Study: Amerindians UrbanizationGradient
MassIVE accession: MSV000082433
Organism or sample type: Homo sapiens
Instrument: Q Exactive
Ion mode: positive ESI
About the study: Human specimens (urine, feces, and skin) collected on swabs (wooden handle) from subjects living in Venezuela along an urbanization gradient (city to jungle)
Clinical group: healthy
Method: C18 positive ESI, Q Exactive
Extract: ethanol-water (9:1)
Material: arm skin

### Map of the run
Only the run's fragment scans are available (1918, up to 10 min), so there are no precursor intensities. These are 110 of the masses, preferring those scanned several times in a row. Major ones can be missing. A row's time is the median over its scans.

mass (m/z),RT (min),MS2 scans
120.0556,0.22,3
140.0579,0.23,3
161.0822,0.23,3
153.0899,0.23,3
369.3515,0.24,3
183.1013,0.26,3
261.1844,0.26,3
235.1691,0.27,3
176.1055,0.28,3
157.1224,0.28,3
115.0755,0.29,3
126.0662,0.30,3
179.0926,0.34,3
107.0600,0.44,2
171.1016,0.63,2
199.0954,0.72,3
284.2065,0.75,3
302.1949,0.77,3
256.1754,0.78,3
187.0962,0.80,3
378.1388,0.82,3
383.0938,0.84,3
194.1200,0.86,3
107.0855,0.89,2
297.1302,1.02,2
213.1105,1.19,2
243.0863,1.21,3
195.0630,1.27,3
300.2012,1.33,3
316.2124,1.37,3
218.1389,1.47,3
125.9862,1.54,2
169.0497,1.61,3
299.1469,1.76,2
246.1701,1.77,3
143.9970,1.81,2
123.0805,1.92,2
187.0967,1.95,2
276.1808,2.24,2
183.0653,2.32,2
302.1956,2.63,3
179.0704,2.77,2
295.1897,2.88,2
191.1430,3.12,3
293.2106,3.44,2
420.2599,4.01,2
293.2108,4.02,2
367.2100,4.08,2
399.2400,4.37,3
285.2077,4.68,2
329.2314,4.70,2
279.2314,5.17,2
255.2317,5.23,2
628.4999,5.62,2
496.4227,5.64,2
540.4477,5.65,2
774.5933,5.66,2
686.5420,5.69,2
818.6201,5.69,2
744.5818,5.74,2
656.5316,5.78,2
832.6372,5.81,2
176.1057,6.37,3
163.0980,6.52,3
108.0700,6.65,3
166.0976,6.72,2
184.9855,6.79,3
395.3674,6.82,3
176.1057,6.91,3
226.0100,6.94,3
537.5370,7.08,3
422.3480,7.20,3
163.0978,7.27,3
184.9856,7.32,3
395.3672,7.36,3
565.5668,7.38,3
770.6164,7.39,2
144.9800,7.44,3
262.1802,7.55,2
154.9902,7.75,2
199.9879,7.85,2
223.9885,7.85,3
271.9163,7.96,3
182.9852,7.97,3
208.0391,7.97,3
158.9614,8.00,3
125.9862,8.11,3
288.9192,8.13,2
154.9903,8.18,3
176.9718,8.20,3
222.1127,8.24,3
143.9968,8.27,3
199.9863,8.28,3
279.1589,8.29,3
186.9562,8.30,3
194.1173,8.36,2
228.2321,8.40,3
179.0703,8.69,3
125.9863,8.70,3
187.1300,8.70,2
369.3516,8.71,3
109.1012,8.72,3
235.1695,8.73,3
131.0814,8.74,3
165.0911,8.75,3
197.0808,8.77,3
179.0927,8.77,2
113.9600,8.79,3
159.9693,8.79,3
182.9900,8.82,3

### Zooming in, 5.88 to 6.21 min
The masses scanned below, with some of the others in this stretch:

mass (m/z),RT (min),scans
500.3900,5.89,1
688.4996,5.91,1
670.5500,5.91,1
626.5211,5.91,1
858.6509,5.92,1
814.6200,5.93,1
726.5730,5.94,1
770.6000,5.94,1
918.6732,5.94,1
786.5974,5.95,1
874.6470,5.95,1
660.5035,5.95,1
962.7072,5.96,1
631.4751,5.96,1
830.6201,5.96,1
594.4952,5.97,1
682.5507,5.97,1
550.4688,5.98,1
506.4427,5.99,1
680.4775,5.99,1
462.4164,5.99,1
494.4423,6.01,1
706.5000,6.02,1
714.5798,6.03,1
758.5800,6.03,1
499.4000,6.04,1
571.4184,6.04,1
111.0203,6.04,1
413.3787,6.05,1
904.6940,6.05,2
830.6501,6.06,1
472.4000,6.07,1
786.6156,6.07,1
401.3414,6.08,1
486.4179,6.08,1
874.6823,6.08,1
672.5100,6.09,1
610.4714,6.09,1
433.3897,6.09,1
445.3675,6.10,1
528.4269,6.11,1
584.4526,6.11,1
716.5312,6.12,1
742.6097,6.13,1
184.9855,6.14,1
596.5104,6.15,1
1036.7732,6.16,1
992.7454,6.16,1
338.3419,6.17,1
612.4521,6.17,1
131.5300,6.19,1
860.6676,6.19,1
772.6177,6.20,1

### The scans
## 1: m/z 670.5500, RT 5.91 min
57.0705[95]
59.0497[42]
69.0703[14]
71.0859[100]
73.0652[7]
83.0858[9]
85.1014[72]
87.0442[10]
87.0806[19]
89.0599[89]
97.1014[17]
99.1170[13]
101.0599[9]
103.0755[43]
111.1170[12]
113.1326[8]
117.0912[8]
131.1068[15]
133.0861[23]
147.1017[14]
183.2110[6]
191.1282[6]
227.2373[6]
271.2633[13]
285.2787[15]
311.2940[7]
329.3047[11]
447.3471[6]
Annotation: Likely formula C35H72O10 ([M+NH4]+, ion C35H76NO10+). Likely class: Organooxygen compounds.
Candidates for C35H72O10 [M+NH4]+, with the chance of each:
  CCCCCCCCCCCCOCC(C)OCC(C)OCC(C)OCC(C)OCC(C)OCCOCCOCCOCCO 49%
  none of these 51%
Peaks:
  329.3047 = C20H41O3+
  311.2940 = C20H39O2+
  285.2787 = C18H37O2+
  271.2633 = C17H35O2+
  227.2373 = C15H31O+
  191.1282 = C9H19O4+
  183.2110 = C13H27+
  147.1017 = C7H15O3+
  131.1068 = C7H15O2+
  117.0912 = C6H13O2+
  113.1326 = C8H17+
  111.1170 = C8H15+
  103.0755 = C5H11O2+
  101.0599 = C5H9O2+
  99.1170 = C7H15+
  97.1014 = C7H13+
  87.0806 = C5H11O+
  87.0442 = C4H7O2+
  85.1014 = C6H13+
  83.0858 = C6H11+
  73.0652 = C4H9O+
  71.0859 = C5H11+
  69.0703 = C5H9+
  59.0497 = C3H7O+
  57.0705 = C4H9+

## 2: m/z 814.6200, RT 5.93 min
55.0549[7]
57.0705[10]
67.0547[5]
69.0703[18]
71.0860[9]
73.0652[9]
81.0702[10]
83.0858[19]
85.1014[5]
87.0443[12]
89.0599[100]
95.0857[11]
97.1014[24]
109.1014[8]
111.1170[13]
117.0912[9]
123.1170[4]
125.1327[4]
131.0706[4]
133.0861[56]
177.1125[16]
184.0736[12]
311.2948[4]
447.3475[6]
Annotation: Likely formula C42H84O13 ([M+NH4]+, ion C42H88NO13+). Likely class: Organooxygen compounds.
Candidates for C42H84O13 [M+NH4]+, with the chance of each:
  CCCCCCCCC=CCCCCCCCCOCCOCCOCCOCCOCCOCCOCCOCCOCCOCCOCCOCCO (in silico) 14%
  none of these 86%
Peaks:
  447.3475 = C28H47O4+
  311.2948 = C20H39O2+
  177.1125 = C8H17O4+
  133.0861 = C6H13O3+
  131.0706 = C6H11O3+
  117.0912 = C6H13O2+
  111.1170 = C8H15+
  109.1014 = C8H13+
  97.1014 = C7H13+
  95.0857 = C7H11+
  89.0599 = C4H9O2+
  87.0443 = C4H7O2+
  85.1014 = C6H13+
  83.0858 = C6H11+
  81.0702 = C6H9+
  73.0652 = C4H9O+
  71.0860 = C5H11+
  69.0703 = C5H9+
  67.0547 = C5H7+
  57.0705 = C4H9+
  55.0549 = C4H7+

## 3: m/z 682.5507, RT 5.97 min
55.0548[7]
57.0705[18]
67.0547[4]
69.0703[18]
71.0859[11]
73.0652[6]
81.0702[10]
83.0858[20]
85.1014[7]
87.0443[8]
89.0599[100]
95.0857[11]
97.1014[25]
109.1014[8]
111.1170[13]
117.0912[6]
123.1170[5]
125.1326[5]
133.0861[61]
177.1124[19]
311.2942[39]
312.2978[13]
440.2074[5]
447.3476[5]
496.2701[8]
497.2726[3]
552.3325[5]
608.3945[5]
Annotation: [M+NH4]+ of C36H72O10; a weak lead is CCCCCCCCC=CCCCCCCCCOCCOCCOCCOCCOCCOCCOCCOCCOCCO or something close to it. Likely class: Organooxygen compounds.
Peaks:
  311.2942 = C20H39O2+
  125.1326 = C9H17+
  123.1170 = C9H15+
  117.0912 = C6H13O2+
  111.1170 = C8H15+
  109.1014 = C8H13+
  97.1014 = C7H13+
  95.0857 = C7H11+
  87.0443 = C4H7O2+
  85.1014 = C6H13+
  83.0858 = C6H11+
  81.0702 = C6H9+
  73.0652 = C4H9O+
  71.0859 = C5H11+
  69.0703 = C5H9+
  67.0547 = C5H7+
  57.0705 = C4H9+
  55.0548 = C4H7+

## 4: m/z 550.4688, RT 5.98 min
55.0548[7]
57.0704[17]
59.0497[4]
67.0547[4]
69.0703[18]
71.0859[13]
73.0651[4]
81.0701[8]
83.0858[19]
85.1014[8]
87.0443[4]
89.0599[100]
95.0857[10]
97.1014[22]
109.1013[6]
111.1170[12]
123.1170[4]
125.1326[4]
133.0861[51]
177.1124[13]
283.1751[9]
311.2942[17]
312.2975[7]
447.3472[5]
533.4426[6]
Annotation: [M+NH4]+ of C30H60O7; a weak lead is CCCCCCCCC=CCCCCCCCCOCCOCCOCCOCCOCCOCCO or something close to it. Likely class: Organooxygen compounds.
Peaks:
  533.4426 = C30H61O7+ loss of NH3
  283.1751 = C12H27O7+
  125.1326 = C9H17+
  111.1170 = C8H15+
  109.1013 = C8H13+
  97.1014 = C7H13+
  95.0857 = C7H11+
  85.1014 = C6H13+
  83.0858 = C6H11+
  81.0701 = C6H9+
  71.0859 = C5H11+
  69.0703 = C5H9+
  59.0497 = C3H7O+
  57.0704 = C4H9+
  55.0548 = C4H7+

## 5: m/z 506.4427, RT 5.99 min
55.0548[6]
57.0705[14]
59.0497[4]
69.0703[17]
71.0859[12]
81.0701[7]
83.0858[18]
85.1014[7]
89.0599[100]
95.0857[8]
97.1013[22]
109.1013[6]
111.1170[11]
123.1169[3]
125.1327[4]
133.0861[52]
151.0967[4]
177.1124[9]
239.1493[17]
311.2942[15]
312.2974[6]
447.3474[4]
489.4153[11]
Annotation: Losses from the precursor: NH3 to 489.4153. Formula candidates: C28H60NO6+, score 0.89. The first would be C28H56O6 as [M+NH4]+. Under C28H60NO6+: fragment formulas: 489.4153 C28H57O6+, 239.1493 C10H23O6+, 151.0967 C6H15O4+, 111.1170 C8H15+, 109.1013 C8H13+, 97.1013 C7H13+, 95.0857 C7H11+, 85.1014 C6H13+, 83.0858 C6H11+, 81.0701 C6H9+, 71.0859 C5H11+, 69.0703 C5H9+, 57.0705 C4H9+, 55.0548 C4H7+. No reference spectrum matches.

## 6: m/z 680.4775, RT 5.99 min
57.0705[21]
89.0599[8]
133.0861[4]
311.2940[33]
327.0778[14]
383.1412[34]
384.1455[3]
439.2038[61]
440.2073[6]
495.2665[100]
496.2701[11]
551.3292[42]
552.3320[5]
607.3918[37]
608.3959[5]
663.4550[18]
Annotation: Likely Tris(2,4-di-tert-butylphenyl)phosphate, CC(C)(C)c1ccc(OP(=O)(Oc2ccc(C(C)(C)C)cc2C(C)(C)C)Oc2ccc(C(C)(C)C)cc2C(C)(C)C)c(C(C)(C)C)c1 (C42H63O4P, [M+NH4]+). Likely class: Organic phosphoric acids and derivatives.
Candidates for C42H63O4P [M+NH4]+, with the chance of each:
  Tris(2,4-di-tert-butylphenyl)phosphate, CC(C)(C)c1ccc(OP(=O)(Oc2ccc(C(C)(C)C)cc2C(C)(C)C)Oc2ccc(C(C)(C)C)cc2C(C)(C)C)c(C(C)(C)C)c1 84%
  none of these 16%
Peaks:
  663.4550 = C42H64O4P+ loss of NH3
  607.3918 = C38H56O4P+ loss of C4H11N
  551.3292 = C34H48O4P+
  495.2665 = C30H40O4P+
  439.2038 = C26H32O4P+
  383.1412 = C22H24O4P+
  327.0778 = C18H16O4P+
  57.0705 = C4H9+ from *C(C)(C)C

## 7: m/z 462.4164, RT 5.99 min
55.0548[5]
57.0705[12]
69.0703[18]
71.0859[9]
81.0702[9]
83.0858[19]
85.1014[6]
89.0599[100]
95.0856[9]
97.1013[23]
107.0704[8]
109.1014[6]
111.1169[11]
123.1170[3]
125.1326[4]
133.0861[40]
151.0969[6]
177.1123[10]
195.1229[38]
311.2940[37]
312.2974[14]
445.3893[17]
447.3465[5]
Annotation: [M+NH4]+ of C26H52O5; a weak lead is 2-[2-[2-(2-octadec-9-enoxyethoxy)ethoxy]ethoxy]ethanol, CCCCCCCCC=CCCCCCCCCOCCOCCOCCOCCO or something close to it. Likely class: Organooxygen compounds.
Peaks:
  445.3893 = C26H53O5+ loss of NH3
  195.1229 = C8H19O5+
  151.0969 = C6H15O4+
  111.1169 = C8H15+
  109.1014 = C8H13+
  107.0704 = C4H11O3+
  97.1013 = C7H13+
  95.0856 = C7H11+
  85.1014 = C6H13+
  83.0858 = C6H11+
  81.0702 = C6H9+
  71.0859 = C5H11+
  69.0703 = C5H9+
  57.0705 = C4H9+
  55.0548 = C4H7+

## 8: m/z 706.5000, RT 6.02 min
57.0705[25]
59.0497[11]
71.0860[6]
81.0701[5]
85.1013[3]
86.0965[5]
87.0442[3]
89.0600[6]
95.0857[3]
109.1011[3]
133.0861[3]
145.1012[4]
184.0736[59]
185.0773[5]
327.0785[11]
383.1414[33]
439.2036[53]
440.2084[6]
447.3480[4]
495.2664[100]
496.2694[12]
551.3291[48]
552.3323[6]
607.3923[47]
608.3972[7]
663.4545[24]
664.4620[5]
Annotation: Fragments with one fitting formula: 89.0600 C4H9O2+, 86.0965 C5H12N+, 71.0860 C5H11+, 59.0497 C3H7O+, 57.0705 C4H9+. No formula scored well. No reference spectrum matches.

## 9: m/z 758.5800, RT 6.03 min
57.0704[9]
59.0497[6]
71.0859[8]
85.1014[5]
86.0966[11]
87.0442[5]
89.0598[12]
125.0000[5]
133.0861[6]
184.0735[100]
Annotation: Fragments with one fitting formula: 133.0861 C6H13O3+, 89.0598 C4H9O2+, 86.0966 C5H12N+, 85.1014 C6H13+, 71.0859 C5H11+, 59.0497 C3H7O+, 57.0704 C4H9+. No formula scored well. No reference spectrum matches.

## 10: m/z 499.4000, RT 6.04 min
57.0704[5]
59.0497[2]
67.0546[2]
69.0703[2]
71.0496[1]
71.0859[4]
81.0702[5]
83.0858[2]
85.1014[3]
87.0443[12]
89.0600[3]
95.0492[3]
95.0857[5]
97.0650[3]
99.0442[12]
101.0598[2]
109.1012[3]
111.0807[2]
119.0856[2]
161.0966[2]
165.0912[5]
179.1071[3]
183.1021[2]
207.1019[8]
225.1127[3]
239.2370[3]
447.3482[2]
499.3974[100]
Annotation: Best ion formula, uncertain: C29H55O6+. Another ion of the same compound would help confirm this.
Peaks:
  499.3974 = C29H55O6+ (precursor)
  447.3482 = C28H47O4+
  239.2370 = C16H31O+
  225.1127 = C12H17O4+
  207.1019 = C12H15O3+
  183.1021 = C10H15O3+
  179.1071 = C11H15O2+
  165.0912 = C10H13O2+
  161.0966 = C11H13O+
  119.0856 = C9H11+
  111.0807 = C7H11O+
  109.1012 = C8H13+
  101.0598 = C5H9O2+
  99.0442 = C5H7O2+
  97.0650 = C6H9O+
  95.0857 = C7H11+
  95.0492 = C6H7O+
  87.0443 = C4H7O2+
  85.1014 = C6H13+
  83.0858 = C6H11+
  81.0702 = C6H9+
  71.0859 = C5H11+
  71.0496 = C4H7O+
  69.0703 = C5H9+
  67.0546 = C5H7+
  59.0497 = C3H7O+
  57.0704 = C4H9+

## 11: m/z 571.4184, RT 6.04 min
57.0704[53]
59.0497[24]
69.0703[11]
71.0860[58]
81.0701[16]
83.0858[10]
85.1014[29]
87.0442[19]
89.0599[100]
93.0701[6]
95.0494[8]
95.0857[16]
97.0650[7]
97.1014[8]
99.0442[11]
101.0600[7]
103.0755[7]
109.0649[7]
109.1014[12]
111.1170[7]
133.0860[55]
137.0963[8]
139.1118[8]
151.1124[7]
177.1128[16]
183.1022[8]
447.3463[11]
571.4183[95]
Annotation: Fragments with one fitting formula: 151.1124 C10H15O+, 137.0963 C9H13O+, 133.0860 C6H13O3+, 111.1170 C8H15+, 109.1014 C8H13+, 109.0649 C7H9O+, 103.0755 C5H11O2+, 101.0600 C5H9O2+, 99.0442 C5H7O2+, 97.1014 C7H13+, 97.0650 C6H9O+, 95.0857 C7H11+, 95.0494 C6H7O+, 93.0701 C7H9+, 89.0599 C4H9O2+, 87.0442 C4H7O2+, 85.1014 C6H13+, 83.0858 C6H11+, 81.0701 C6H9+, 71.0860 C5H11+, 69.0703 C5H9+, 59.0497 C3H7O+, 57.0704 C4H9+. Often a marker: 133.0860 (polyethylene glycol unit), 89.0599 (polyethylene glycol unit); isomers are possible. Formula candidates: C32H59O8+, score 0.30. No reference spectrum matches.

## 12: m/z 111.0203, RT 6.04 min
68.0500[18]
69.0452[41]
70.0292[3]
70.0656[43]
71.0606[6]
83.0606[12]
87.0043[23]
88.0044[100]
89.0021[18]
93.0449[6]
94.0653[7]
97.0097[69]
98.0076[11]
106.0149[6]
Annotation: No formula scored well. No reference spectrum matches.

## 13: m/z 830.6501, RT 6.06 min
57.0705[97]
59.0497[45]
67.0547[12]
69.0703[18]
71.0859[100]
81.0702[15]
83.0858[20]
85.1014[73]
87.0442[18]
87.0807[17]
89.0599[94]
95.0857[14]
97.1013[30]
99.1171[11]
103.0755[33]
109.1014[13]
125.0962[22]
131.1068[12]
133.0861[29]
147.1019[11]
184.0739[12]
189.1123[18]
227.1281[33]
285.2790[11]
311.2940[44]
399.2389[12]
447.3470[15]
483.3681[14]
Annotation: Fragments with one fitting formula: 147.1019 C7H15O3+, 133.0861 C6H13O3+, 131.1068 C7H15O2+, 109.1014 C8H13+, 103.0755 C5H11O2+, 99.1171 C7H15+, 97.1013 C7H13+, 95.0857 C7H11+, 89.0599 C4H9O2+, 87.0807 C5H11O+, 87.0442 C4H7O2+, 85.1014 C6H13+, 83.0858 C6H11+, 81.0702 C6H9+, 71.0859 C5H11+, 69.0703 C5H9+, 67.0547 C5H7+, 59.0497 C3H7O+, 57.0705 C4H9+. Often a marker: 133.0861 (polyethylene glycol unit), 89.0599 (polyethylene glycol unit); isomers are possible. No formula scored well. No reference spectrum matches.

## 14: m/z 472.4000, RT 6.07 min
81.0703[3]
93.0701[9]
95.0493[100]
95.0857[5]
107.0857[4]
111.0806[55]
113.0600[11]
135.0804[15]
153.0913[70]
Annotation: Best ion formula, uncertain: C27H54NO5+. This scan alone may not settle the call.
Peaks:
  153.0913 = C9H13O2+
  135.0804 = C9H11O+
  113.0600 = C6H9O2+
  111.0806 = C7H11O+
  107.0857 = C8H11+
  95.0857 = C7H11+
  95.0493 = C6H7O+
  93.0701 = C7H9+

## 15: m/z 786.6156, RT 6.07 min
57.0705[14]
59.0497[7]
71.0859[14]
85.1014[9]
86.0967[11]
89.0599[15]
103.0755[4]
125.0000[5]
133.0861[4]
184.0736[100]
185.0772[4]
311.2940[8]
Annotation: Fragments with one fitting formula: 89.0599 C4H9O2+, 86.0967 C5H12N+, 85.1014 C6H13+, 71.0859 C5H11+, 59.0497 C3H7O+, 57.0705 C4H9+. No formula scored well. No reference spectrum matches.

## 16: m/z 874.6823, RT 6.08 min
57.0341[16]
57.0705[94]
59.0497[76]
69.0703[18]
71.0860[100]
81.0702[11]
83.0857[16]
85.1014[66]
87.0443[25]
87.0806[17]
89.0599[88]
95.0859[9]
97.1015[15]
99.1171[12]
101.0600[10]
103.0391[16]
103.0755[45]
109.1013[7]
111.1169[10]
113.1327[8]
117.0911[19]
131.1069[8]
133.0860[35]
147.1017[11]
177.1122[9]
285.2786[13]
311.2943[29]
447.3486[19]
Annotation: Fragments with one fitting formula: 147.1017 C7H15O3+, 133.0860 C6H13O3+, 131.1069 C7H15O2+, 117.0911 C6H13O2+, 113.1327 C8H17+, 111.1169 C8H15+, 109.1013 C8H13+, 103.0755 C5H11O2+, 103.0391 C4H7O3+, 101.0600 C5H9O2+, 99.1171 C7H15+, 97.1015 C7H13+, 95.0859 C7H11+, 89.0599 C4H9O2+, 87.0806 C5H11O+, 87.0443 C4H7O2+, 85.1014 C6H13+, 83.0857 C6H11+, 81.0702 C6H9+, 71.0860 C5H11+, 69.0703 C5H9+, 59.0497 C3H7O+, 57.0705 C4H9+, 57.0341 C3H5O+. Often a marker: 133.0860 (polyethylene glycol unit), 89.0599 (polyethylene glycol unit); isomers are possible. No formula scored well. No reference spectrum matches.

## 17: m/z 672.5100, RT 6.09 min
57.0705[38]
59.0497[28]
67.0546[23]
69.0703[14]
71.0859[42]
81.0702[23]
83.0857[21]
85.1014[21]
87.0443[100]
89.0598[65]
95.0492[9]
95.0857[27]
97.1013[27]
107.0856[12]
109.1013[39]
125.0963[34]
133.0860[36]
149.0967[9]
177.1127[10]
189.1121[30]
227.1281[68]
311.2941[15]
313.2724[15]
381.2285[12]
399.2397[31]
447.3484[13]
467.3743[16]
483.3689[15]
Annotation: Fragments with one fitting formula: 149.0967 C10H13O+, 133.0860 C6H13O3+, 109.1013 C8H13+, 107.0856 C8H11+, 97.1013 C7H13+, 95.0857 C7H11+, 89.0598 C4H9O2+, 87.0443 C4H7O2+, 85.1014 C6H13+, 83.0857 C6H11+, 81.0702 C6H9+, 71.0859 C5H11+, 69.0703 C5H9+, 67.0546 C5H7+, 59.0497 C3H7O+, 57.0705 C4H9+. Often a marker: 133.0860 (polyethylene glycol unit), 89.0598 (polyethylene glycol unit); isomers are possible. No formula scored well. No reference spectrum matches.

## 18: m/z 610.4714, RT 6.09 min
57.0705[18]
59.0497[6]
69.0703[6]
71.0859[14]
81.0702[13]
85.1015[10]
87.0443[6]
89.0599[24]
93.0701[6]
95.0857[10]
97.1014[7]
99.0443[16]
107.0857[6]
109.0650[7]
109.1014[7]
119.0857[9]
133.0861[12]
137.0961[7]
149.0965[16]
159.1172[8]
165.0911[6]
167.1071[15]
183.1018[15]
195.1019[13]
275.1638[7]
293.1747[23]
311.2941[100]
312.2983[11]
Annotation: Best ion formula, uncertain: C35H64NO7+. This scan alone may not settle the call.
Candidates for C35H60O7 [M+NH4]+, with the chance of each:
  CCCCCCCCCCCCC(O)C1CCC(C(O)CCCCC(=O)CC2CCCC(CC3=CC(C)OC3=O)O2)O1 11%
  none of these 89%
Peaks:
  311.2941 = C20H39O2+
  293.1747 = C17H25O4+
  275.1638 = C17H23O3+
  195.1019 = C11H15O3+
  183.1018 = C10H15O3+
  167.1071 = C10H15O2+
  165.0911 = C10H13O2+
  159.1172 = C12H15+
  149.0965 = C10H13O+
  137.0961 = C9H13O+
  119.0857 = C9H11+
  109.1014 = C8H13+
  109.0650 = C7H9O+
  107.0857 = C8H11+
  99.0443 = C5H7O2+
  97.1014 = C7H13+
  95.0857 = C7H11+
  93.0701 = C7H9+
  87.0443 = C4H7O2+
  85.1015 = C6H13+
  81.0702 = C6H9+
  71.0859 = C5H11+
  69.0703 = C5H9+
  59.0497 = C3H7O+
  57.0705 = C4H9+

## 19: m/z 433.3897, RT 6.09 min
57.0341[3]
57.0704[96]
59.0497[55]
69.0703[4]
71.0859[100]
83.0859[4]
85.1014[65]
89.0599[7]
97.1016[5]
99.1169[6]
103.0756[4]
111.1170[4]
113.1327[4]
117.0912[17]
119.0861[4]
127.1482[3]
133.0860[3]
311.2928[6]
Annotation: Likely formula C25H52O5 ([M+H]+, ion C25H53O5+). Likely class: Organooxygen compounds.
Candidates for C25H52O5 [M+H]+, with the chance of each:
  CCCCCCCCCCCCCOCC(C)OCC(C)OCC(C)OCC(C)O (in silico) 16%
  none of these 84%
Peaks:
  117.0912 = C6H13O2+
  99.1169 = C7H15+
  97.1016 = C7H13+
  85.1014 = C6H13+
  71.0859 = C5H11+
  69.0703 = C5H9+
  59.0497 = C3H7O+
  57.0704 = C4H9+

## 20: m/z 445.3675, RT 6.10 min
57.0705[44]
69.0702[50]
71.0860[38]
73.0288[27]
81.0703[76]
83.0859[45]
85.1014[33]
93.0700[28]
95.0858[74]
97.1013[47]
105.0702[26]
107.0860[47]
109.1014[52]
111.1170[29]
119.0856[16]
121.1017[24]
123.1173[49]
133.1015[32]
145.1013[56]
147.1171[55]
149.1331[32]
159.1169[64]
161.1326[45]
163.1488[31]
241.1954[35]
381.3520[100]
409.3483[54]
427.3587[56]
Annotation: Likely formula C29H48O3 ([M+H]+, ion C29H49O3+).
Peaks:
  427.3587 = C29H47O2+ loss of H2O
  409.3483 = C29H45O+ loss of 2 H2O
  381.3520 = C28H45+ loss of CH2O2 + H2O
  241.1954 = C18H25+
  163.1488 = C12H19+
  161.1326 = C12H17+
  159.1169 = C12H15+
  149.1331 = C11H17+
  147.1171 = C11H15+
  145.1013 = C11H13+
  133.1015 = C10H13+
  123.1173 = C9H15+
  119.0856 = C9H11+
  111.1170 = C8H15+
  109.1014 = C8H13+
  107.0860 = C8H11+
  105.0702 = C8H9+
  97.1013 = C7H13+
  95.0858 = C7H11+
  93.0700 = C7H9+
  85.1014 = C6H13+
  83.0859 = C6H11+
  81.0703 = C6H9+
  73.0288 = C3H5O2+
  71.0860 = C5H11+
  69.0702 = C5H9+
  57.0705 = C4H9+

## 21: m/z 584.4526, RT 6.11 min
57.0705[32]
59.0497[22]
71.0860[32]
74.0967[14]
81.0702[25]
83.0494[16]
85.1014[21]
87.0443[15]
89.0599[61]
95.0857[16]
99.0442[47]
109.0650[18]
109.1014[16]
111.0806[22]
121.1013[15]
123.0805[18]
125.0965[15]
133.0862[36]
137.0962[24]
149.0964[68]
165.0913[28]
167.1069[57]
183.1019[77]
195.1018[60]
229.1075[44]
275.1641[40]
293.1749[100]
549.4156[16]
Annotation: Likely formula C33H58O7 ([M+NH4]+, ion C33H62NO7+). This scan alone may not settle the call.
Peaks:
  549.4156 = C33H57O6+ loss of H2O + NH3
  293.1749 = C17H25O4+
  275.1641 = C17H23O3+
  229.1075 = C11H17O5+
  195.1018 = C11H15O3+
  183.1019 = C10H15O3+
  167.1069 = C10H15O2+
  165.0913 = C10H13O2+
  149.0964 = C10H13O+
  137.0962 = C9H13O+
  111.0806 = C7H11O+
  109.1014 = C8H13+
  109.0650 = C7H9O+
  99.0442 = C5H7O2+
  95.0857 = C7H11+
  87.0443 = C4H7O2+
  85.1014 = C6H13+
  83.0494 = C5H7O+
  81.0702 = C6H9+
  71.0860 = C5H11+
  59.0497 = C3H7O+
  57.0705 = C4H9+

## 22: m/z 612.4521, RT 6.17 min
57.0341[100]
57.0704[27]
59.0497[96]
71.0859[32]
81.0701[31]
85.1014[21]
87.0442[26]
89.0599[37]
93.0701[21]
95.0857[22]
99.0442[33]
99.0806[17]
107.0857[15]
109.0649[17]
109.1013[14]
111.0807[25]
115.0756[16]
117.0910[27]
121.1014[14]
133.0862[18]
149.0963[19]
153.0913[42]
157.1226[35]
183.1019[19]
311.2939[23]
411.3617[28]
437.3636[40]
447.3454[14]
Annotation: Fragments with one fitting formula: 157.1226 C9H17O2+, 149.0963 C10H13O+, 133.0862 C6H13O3+, 115.0756 C6H11O2+, 111.0807 C7H11O+, 109.1013 C8H13+, 109.0649 C7H9O+, 107.0857 C8H11+, 99.0806 C6H11O+, 99.0442 C5H7O2+, 95.0857 C7H11+, 93.0701 C7H9+, 89.0599 C4H9O2+, 87.0442 C4H7O2+, 85.1014 C6H13+, 81.0701 C6H9+, 71.0859 C5H11+, 59.0497 C3H7O+, 57.0704 C4H9+, 57.0341 C3H5O+. Often a marker: 133.0862 (polyethylene glycol unit), 89.0599 (polyethylene glycol unit); isomers are possible. No formula scored well. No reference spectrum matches.

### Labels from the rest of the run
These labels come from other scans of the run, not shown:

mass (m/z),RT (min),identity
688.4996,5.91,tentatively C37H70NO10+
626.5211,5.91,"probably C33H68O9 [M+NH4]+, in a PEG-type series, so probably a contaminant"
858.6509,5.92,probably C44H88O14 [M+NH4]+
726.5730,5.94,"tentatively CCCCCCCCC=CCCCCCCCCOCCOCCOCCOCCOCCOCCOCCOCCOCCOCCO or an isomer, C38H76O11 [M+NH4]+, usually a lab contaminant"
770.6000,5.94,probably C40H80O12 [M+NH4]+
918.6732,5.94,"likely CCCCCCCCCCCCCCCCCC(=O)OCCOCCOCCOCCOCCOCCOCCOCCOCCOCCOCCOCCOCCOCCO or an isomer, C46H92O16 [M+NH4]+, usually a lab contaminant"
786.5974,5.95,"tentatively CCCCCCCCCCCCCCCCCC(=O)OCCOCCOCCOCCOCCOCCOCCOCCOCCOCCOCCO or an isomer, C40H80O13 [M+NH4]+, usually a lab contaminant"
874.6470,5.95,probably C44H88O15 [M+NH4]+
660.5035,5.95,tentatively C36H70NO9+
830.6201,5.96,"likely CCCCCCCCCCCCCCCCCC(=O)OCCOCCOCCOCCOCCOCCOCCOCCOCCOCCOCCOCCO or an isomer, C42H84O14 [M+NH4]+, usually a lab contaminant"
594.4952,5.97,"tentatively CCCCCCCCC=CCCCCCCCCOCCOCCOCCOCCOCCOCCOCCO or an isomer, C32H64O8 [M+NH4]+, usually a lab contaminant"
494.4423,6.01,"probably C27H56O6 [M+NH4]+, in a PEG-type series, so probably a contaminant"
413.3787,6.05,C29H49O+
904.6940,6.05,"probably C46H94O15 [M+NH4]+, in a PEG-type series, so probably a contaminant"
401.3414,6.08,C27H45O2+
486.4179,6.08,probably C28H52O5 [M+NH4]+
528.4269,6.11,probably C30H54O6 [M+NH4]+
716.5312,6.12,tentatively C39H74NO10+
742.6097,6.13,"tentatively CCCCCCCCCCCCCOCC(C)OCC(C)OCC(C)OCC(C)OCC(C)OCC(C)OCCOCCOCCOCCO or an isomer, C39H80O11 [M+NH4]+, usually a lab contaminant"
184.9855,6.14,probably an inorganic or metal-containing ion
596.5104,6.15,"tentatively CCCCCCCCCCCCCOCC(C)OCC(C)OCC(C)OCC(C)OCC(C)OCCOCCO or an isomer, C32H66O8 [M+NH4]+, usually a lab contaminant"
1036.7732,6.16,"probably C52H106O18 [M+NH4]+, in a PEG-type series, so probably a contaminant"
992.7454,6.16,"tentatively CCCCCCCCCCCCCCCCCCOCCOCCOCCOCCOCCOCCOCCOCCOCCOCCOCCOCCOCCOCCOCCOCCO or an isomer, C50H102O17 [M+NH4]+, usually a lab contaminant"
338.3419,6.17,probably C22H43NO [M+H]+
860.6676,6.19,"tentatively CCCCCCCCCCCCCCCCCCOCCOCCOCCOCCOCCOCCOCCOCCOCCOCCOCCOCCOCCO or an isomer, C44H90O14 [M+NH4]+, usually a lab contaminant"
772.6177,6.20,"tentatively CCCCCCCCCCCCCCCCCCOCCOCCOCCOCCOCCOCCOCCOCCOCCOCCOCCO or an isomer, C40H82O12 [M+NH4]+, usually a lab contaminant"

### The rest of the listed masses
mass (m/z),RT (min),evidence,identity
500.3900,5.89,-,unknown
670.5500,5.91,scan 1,probably C35H72O10 [M+NH4]+
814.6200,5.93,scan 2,probably C42H84O13 [M+NH4]+
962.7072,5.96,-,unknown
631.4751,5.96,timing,"probably [M+Na]+ of the molecule that gives 626.5211 (C33H68O9), in a PEG-type series, so probably a contaminant"
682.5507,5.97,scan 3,"tentatively CCCCCCCCC=CCCCCCCCCOCCOCCOCCOCCOCCOCCOCCOCCOCCO or an isomer, C36H72O10 [M+NH4]+, usually a lab contaminant"
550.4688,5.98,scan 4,"tentatively CCCCCCCCC=CCCCCCCCCOCCOCCOCCOCCOCCOCCO or an isomer, C30H60O7 [M+NH4]+, usually a lab contaminant"
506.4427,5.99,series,"likely a PEG-type polymer or detergent, in a series 44.026 Da apart in neutral mass"
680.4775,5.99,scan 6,"likely Tris(2,4-di-tert-butylphenyl)phosphate, C42H63O4P [M+NH4]+, usually a lab contaminant"
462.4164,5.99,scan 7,"tentatively 2-[2-[2-(2-octadec-9-enoxyethoxy)ethoxy]ethoxy]ethanol or an isomer, C26H52O5 [M+NH4]+, usually a lab contaminant"
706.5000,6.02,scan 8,unknown
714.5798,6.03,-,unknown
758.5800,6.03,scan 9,unknown
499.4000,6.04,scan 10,tentatively C29H55O6+
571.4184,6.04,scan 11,unknown
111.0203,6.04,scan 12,unknown
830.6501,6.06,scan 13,unknown
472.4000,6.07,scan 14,tentatively C27H54NO5+
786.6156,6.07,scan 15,unknown
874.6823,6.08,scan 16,unknown
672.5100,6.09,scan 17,unknown
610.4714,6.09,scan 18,tentatively C35H64NO7+
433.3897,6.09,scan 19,probably C25H52O5 [M+H]+
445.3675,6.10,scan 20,probably C29H48O3 [M+H]+
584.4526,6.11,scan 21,probably C33H58O7 [M+NH4]+
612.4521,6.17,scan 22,unknown
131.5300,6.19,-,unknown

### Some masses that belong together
- At 5.91 min, 2 masses probably come from one molecule, C33H68O9, in a PEG-type series, so probably a contaminant: 626.5211 [M+NH4]+ and 631.4751 [M+Na]+.